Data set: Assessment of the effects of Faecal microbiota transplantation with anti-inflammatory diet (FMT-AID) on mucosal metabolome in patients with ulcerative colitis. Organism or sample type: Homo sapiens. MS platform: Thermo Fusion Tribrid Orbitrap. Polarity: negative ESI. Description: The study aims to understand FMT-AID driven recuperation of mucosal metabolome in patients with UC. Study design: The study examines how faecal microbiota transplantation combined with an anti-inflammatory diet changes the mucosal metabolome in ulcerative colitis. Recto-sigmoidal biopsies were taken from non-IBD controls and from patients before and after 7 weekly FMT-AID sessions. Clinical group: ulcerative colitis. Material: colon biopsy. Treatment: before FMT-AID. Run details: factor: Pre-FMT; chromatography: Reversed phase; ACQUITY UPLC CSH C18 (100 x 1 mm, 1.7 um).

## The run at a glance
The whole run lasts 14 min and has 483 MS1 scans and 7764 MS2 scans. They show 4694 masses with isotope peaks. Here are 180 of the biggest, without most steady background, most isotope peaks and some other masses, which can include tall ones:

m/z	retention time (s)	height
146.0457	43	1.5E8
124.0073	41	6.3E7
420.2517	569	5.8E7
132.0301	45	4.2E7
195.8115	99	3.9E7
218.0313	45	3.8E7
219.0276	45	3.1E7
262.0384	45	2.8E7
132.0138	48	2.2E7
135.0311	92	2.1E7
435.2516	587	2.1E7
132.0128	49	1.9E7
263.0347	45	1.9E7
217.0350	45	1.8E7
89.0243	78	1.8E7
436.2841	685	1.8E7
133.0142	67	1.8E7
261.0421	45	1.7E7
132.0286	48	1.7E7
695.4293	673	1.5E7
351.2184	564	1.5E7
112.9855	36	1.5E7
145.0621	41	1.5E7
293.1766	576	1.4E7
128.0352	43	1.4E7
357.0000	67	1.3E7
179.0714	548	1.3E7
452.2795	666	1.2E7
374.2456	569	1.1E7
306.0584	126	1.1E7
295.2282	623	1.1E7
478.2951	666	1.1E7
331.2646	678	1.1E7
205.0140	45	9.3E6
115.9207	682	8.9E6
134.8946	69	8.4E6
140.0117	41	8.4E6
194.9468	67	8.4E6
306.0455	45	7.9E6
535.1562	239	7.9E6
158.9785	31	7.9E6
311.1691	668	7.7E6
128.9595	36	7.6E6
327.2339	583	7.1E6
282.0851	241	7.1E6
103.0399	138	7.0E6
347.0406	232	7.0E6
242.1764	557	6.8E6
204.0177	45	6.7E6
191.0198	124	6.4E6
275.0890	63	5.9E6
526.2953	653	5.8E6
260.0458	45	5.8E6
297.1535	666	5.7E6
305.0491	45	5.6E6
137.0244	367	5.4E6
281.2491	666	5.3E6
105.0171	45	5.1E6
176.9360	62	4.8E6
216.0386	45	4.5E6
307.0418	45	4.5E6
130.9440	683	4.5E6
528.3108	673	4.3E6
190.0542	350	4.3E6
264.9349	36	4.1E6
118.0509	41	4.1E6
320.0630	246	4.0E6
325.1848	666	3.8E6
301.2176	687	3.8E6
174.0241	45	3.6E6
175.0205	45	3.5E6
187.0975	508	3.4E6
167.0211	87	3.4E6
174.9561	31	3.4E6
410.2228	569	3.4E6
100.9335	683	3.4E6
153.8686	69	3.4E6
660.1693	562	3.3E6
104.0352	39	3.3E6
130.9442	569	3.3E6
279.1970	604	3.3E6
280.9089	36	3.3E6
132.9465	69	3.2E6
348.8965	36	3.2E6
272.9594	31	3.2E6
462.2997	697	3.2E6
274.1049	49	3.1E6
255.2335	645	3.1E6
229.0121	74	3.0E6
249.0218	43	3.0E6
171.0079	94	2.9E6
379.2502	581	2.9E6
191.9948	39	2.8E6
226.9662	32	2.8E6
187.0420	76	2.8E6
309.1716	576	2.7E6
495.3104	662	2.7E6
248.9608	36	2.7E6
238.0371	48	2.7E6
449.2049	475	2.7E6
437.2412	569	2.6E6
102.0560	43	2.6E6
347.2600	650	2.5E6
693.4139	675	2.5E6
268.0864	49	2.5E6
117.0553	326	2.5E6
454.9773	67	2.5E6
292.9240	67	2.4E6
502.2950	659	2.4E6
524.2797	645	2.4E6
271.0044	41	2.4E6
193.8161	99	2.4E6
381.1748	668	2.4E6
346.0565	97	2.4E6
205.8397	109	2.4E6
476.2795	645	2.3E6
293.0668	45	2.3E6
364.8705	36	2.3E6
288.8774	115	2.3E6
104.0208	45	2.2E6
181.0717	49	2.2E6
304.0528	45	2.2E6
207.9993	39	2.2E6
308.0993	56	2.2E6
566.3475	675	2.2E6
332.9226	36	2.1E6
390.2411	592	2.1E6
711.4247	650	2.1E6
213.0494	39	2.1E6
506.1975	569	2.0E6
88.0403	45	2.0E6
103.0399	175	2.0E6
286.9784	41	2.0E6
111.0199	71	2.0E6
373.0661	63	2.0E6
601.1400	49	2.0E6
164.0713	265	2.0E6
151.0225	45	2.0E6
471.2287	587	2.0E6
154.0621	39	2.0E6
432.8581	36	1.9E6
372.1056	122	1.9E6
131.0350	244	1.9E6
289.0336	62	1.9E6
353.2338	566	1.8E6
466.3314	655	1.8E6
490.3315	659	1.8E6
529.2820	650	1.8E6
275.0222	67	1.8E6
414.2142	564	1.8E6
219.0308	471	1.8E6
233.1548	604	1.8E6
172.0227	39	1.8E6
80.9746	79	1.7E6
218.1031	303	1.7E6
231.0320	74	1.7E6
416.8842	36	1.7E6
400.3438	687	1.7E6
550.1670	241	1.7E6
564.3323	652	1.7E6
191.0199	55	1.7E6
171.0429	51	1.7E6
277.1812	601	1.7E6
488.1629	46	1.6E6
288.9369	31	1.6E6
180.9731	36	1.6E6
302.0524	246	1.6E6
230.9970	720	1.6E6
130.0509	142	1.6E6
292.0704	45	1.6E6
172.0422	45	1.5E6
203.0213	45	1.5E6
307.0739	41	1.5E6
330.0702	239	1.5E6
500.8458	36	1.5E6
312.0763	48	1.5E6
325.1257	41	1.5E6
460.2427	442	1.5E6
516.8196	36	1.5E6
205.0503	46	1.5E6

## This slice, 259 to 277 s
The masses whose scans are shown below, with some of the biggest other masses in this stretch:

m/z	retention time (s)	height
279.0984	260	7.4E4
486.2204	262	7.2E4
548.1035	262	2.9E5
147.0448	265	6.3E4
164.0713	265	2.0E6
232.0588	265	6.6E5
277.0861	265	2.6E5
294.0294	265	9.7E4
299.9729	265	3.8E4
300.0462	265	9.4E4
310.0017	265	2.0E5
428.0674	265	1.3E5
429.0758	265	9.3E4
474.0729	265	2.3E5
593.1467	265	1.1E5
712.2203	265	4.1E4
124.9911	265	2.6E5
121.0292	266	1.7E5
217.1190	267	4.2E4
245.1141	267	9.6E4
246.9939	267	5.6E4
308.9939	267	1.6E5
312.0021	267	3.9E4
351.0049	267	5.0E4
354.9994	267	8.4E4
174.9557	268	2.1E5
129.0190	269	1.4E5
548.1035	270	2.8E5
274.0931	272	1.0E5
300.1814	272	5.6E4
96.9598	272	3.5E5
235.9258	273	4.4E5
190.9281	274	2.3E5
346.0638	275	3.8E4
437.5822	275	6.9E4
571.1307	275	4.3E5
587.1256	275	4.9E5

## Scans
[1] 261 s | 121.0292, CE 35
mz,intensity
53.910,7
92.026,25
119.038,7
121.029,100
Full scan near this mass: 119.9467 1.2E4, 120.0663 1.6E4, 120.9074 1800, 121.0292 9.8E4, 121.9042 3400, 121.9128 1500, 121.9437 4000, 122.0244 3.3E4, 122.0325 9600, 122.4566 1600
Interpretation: Tentative composition C7H5O2-. (p = 0.52).
Peak assignments: 121.029 C7H5O2- precursor; 92.026 C6H4O-•
Possible structures for C7H6O2 [M-H]- (probability): 4-hydroxybenzaldehyde, O=Cc1ccc(O)cc1 27%; other 73%

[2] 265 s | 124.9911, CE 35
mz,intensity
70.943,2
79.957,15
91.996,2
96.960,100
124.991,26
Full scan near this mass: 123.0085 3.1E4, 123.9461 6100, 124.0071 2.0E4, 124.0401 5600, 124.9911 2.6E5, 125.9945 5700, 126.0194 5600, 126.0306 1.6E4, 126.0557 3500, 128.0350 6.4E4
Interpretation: [M-H]- of C2H6O4S; best candidate, uncertain: Isethionic acid, O=S(=O)(O)CCO. (p = 0.63).
Peak assignments: 124.991 C2H5O4S- precursor; 96.960 HO4S-
Possible structures for C2H6O4S [M-H]- (probability): Isethionic acid, O=S(=O)(O)CCO 63%; other 37%

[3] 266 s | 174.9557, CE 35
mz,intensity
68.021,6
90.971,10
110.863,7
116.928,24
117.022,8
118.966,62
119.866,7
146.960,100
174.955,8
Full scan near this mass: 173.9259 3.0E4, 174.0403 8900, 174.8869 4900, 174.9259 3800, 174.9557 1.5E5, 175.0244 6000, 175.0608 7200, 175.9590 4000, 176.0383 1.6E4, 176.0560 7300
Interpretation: Reads as calcium adduct ion (CaC3H3O6-). (p = 0.89)

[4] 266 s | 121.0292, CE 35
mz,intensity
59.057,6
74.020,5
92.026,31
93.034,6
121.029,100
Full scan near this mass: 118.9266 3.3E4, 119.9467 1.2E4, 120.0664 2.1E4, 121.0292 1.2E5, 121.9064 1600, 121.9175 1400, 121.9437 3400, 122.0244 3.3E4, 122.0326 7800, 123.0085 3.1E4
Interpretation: [M-H]- of C7H6O2; a weak lead is 4-hydroxybenzaldehyde, O=Cc1ccc(O)cc1 or something close to it. (p = 0.52).
Peak assignments: 121.029 C7H5O2- precursor; 93.034 C6H5O-; 92.026 C6H4O-•
Possible structures for C7H6O2 [M-H]- (probability): 4-hydroxybenzaldehyde, O=Cc1ccc(O)cc1 38%; other 62%

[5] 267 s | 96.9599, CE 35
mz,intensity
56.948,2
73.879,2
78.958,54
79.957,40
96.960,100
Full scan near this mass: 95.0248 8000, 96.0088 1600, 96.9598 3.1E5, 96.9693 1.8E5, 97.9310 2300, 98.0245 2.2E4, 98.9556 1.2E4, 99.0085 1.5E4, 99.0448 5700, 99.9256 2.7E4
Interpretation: The ion is HO4S-. Possibly formed in the source.

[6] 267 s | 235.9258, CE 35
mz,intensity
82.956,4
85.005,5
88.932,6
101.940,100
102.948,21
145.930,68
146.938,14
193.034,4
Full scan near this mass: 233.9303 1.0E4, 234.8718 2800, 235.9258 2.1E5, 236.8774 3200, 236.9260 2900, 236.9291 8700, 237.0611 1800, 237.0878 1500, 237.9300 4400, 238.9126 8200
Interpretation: Likely inorganic or metal-containing ion. (p = 0.80)

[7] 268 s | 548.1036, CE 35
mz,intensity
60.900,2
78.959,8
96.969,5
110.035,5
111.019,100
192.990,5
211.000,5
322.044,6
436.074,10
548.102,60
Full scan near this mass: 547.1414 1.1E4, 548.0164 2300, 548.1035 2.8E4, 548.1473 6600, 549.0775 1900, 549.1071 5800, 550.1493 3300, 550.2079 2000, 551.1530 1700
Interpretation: [M-H]- of C18H24N5O13P; a weak lead is Nc1ccn(C2OC(COP(=O)(O)OC3C(CO)OC(n4ccc(=O)[nH]c4=O)C3O)C(O)C2O)c(=O)n1 or something close to it. (p = 0.53). Likely class: Pyrimidine nucleotides.
Peak assignments: 548.102 C18H23N5O13P- precursor; 436.074 C14H19N3O11P-; 322.044 C9H13N3O8P-; 211.000 C5H8O7P-; 192.990 C5H6O6P-; 111.019 C4H3N2O2-; 110.035 C4H4N3O-; 96.969 H2O4P-; 78.959 O3P-
Possible structures for C18H24N5O13P [M-H]- (probability): Nc1ccn(C2OC(COP(=O)(O)OC3C(CO)OC(n4ccc(=O)[nH]c4=O)C3O)C(O)C2O)c(=O)n1 34%; Nc1ccn(C2OC(CO)C(OP(=O)(O)OCC3OC(n4ccc(=O)[nH]c4=O)C(O)C3O)C2O)c(=O)n1 34%; Nc1ccn(C2OC(COP(=O)(O)OC3C(O)C(CO)OC3n3ccc(=O)[nH]c3=O)C(O)C2O)c(=O)n1 3%; other 29%

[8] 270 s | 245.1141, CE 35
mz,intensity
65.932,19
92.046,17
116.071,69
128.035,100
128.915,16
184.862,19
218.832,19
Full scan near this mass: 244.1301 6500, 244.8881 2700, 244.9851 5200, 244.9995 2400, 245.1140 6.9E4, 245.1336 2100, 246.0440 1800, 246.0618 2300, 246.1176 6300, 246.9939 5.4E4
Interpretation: Tentative composition C10H17N2O5-. (p = 0.70). Likely class: Carboxylic acids and derivatives.
Peak assignments: 128.035 C5H6NO3-; 116.071 C5H10NO2-

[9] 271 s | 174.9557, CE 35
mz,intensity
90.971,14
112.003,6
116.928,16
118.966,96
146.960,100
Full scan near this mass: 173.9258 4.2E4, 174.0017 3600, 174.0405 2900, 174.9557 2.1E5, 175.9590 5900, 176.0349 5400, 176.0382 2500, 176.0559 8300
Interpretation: Reads as calcium adduct ion (CaC3H3O6-). (p = 0.89)

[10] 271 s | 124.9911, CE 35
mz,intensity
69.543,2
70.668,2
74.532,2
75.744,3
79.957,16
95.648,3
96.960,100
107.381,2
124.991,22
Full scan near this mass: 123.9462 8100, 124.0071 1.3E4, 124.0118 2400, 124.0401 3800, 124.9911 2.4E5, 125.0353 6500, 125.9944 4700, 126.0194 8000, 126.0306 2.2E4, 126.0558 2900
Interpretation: Likely Ethyl sulfate, CCOS(=O)(=O)O or a close isomer (C2H6O4S, [M-H]-). (p = 0.83). Likely class: Organic sulfuric acids and derivatives.
Peak assignments: 124.991 C2H5O4S- precursor; 96.960 HO4S-
Possible structures for C2H6O4S [M-H]- (probability): Ethyl sulfate, CCOS(=O)(=O)O 48%; other 52%

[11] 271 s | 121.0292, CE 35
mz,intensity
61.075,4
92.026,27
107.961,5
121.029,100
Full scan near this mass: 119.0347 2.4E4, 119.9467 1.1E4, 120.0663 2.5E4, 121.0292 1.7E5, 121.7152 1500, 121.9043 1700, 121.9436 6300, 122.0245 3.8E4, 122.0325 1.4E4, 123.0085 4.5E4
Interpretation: Tentative composition C7H5O2-. (p = 0.52).
Peak assignments: 121.029 C7H5O2- precursor; 92.026 C6H4O-•
Possible structures for C7H6O2 [M-H]- (probability): 4-hydroxybenzaldehyde, O=Cc1ccc(O)cc1 27%; other 73%

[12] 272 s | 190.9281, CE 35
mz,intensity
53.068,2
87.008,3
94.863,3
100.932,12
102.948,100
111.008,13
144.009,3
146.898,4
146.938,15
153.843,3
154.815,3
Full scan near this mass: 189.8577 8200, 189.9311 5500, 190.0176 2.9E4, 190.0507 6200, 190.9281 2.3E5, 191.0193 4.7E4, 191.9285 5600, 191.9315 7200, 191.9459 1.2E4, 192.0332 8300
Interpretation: Likely inorganic or metal-containing ion. (p = 0.80)

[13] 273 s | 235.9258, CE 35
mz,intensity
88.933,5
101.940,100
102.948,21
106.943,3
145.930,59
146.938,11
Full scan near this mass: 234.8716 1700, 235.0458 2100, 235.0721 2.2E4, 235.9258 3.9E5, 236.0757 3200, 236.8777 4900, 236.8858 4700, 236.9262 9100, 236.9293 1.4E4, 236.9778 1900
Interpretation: Likely inorganic or metal-containing ion. (p = 0.80)

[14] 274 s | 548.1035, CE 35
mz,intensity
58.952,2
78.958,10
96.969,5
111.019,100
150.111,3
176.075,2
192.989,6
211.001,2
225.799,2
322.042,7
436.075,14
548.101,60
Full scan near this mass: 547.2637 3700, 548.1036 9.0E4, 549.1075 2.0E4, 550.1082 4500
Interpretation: [M-H]- of C18H24N5O13P; a weak lead is Nc1ccn(C2OC(COP(=O)(O)OC3C(CO)OC(n4ccc(=O)[nH]c4=O)C3O)C(O)C2O)c(=O)n1 or something close to it. (p = 0.53). Likely class: Pyrimidine nucleotides.
Peak assignments: 548.101 C18H23N5O13P- precursor; 436.075 C14H19N3O11P-; 192.989 C5H6O6P-; 111.019 C4H3N2O2-; 96.969 H2O4P-; 78.958 O3P-
Possible structures for C18H24N5O13P [M-H]- (probability): Nc1ccn(C2OC(COP(=O)(O)OC3C(CO)OC(n4ccc(=O)[nH]c4=O)C3O)C(O)C2O)c(=O)n1 34%; Nc1ccn(C2OC(CO)C(OP(=O)(O)OCC3OC(n4ccc(=O)[nH]c4=O)C(O)C3O)C2O)c(=O)n1 34%; Nc1ccn(C2OC(COP(=O)(O)OC3C(O)C(CO)OC3n3ccc(=O)[nH]c3=O)C(O)C2O)c(=O)n1 3%; other 29%

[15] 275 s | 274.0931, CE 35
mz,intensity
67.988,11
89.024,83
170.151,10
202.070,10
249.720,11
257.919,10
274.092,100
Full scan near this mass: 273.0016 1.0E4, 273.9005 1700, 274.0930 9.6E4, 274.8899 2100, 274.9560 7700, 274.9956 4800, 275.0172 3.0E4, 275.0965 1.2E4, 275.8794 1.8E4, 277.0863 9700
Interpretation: Tentative composition C11H16NO7-. (p = 0.81).
Peak assignments: 274.092 C11H16NO7- precursor; 202.070 C8H12NO5-; 89.024 C3H5O3-
Possible structures for C11H17NO7 [M-H]- (probability): CC(O)=NC1C2OCC(O2)C(O)C1OC(C)C(=O)O 43%; CC(=O)NC1C2COC(O2)C(O)C1OC(C)C(=O)O 8%; other 49%

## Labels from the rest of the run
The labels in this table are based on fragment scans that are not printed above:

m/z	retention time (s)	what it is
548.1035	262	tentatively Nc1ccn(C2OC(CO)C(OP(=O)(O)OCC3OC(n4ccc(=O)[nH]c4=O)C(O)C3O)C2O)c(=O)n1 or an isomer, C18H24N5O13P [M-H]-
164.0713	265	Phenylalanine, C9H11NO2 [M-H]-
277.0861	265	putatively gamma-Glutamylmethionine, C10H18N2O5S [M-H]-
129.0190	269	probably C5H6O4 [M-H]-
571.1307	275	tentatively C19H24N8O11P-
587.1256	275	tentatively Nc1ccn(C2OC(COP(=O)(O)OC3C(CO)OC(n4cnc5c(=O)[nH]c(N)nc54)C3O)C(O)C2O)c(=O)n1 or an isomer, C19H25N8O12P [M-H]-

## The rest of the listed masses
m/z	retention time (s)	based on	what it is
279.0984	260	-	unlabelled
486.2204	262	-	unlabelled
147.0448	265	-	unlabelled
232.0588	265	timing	probably [M-H+HCOONa]- of the molecule that gives 164.0713 (Phenylalanine)
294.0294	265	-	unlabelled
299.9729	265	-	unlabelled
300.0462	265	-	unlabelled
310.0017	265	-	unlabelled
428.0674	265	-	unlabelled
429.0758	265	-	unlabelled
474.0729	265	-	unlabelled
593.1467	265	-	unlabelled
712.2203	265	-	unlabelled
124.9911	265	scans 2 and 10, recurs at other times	likely Ethyl sulfate or an isomer, C2H6O4S [M-H]- (perhaps background, or a peak's tail)
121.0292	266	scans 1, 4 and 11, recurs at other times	tentatively 4-hydroxybenzaldehyde or an isomer, C7H6O2 [M-H]- (perhaps background, or a peak's tail)
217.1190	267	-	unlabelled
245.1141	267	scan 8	tentatively C10H17N2O5-
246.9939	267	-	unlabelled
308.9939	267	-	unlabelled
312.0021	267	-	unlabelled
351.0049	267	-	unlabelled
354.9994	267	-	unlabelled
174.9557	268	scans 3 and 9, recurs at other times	probably a calcium adduct ion (perhaps background, or a peak's tail)
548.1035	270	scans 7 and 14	tentatively Nc1ccn(C2OC(COP(=O)(O)OC3C(CO)OC(n4ccc(=O)[nH]c4=O)C3O)C(O)C2O)c(=O)n1 or an isomer, C18H24N5O13P [M-H]-
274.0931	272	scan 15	tentatively C11H16NO7-
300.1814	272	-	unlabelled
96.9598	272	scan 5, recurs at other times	probably HO4S- (perhaps background, or a peak's tail)
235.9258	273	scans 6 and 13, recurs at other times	probably an inorganic or metal-containing ion (perhaps background, or a peak's tail)
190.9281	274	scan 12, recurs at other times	probably an inorganic or metal-containing ion (perhaps background, or a peak's tail)
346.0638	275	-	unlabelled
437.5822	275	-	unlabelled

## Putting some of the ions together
- At 265 s, 2 masses probably come from one molecule, Phenylalanine (C9H11NO2): 164.0713 [M-H]- and 232.0588 [M-H+HCOONa]-.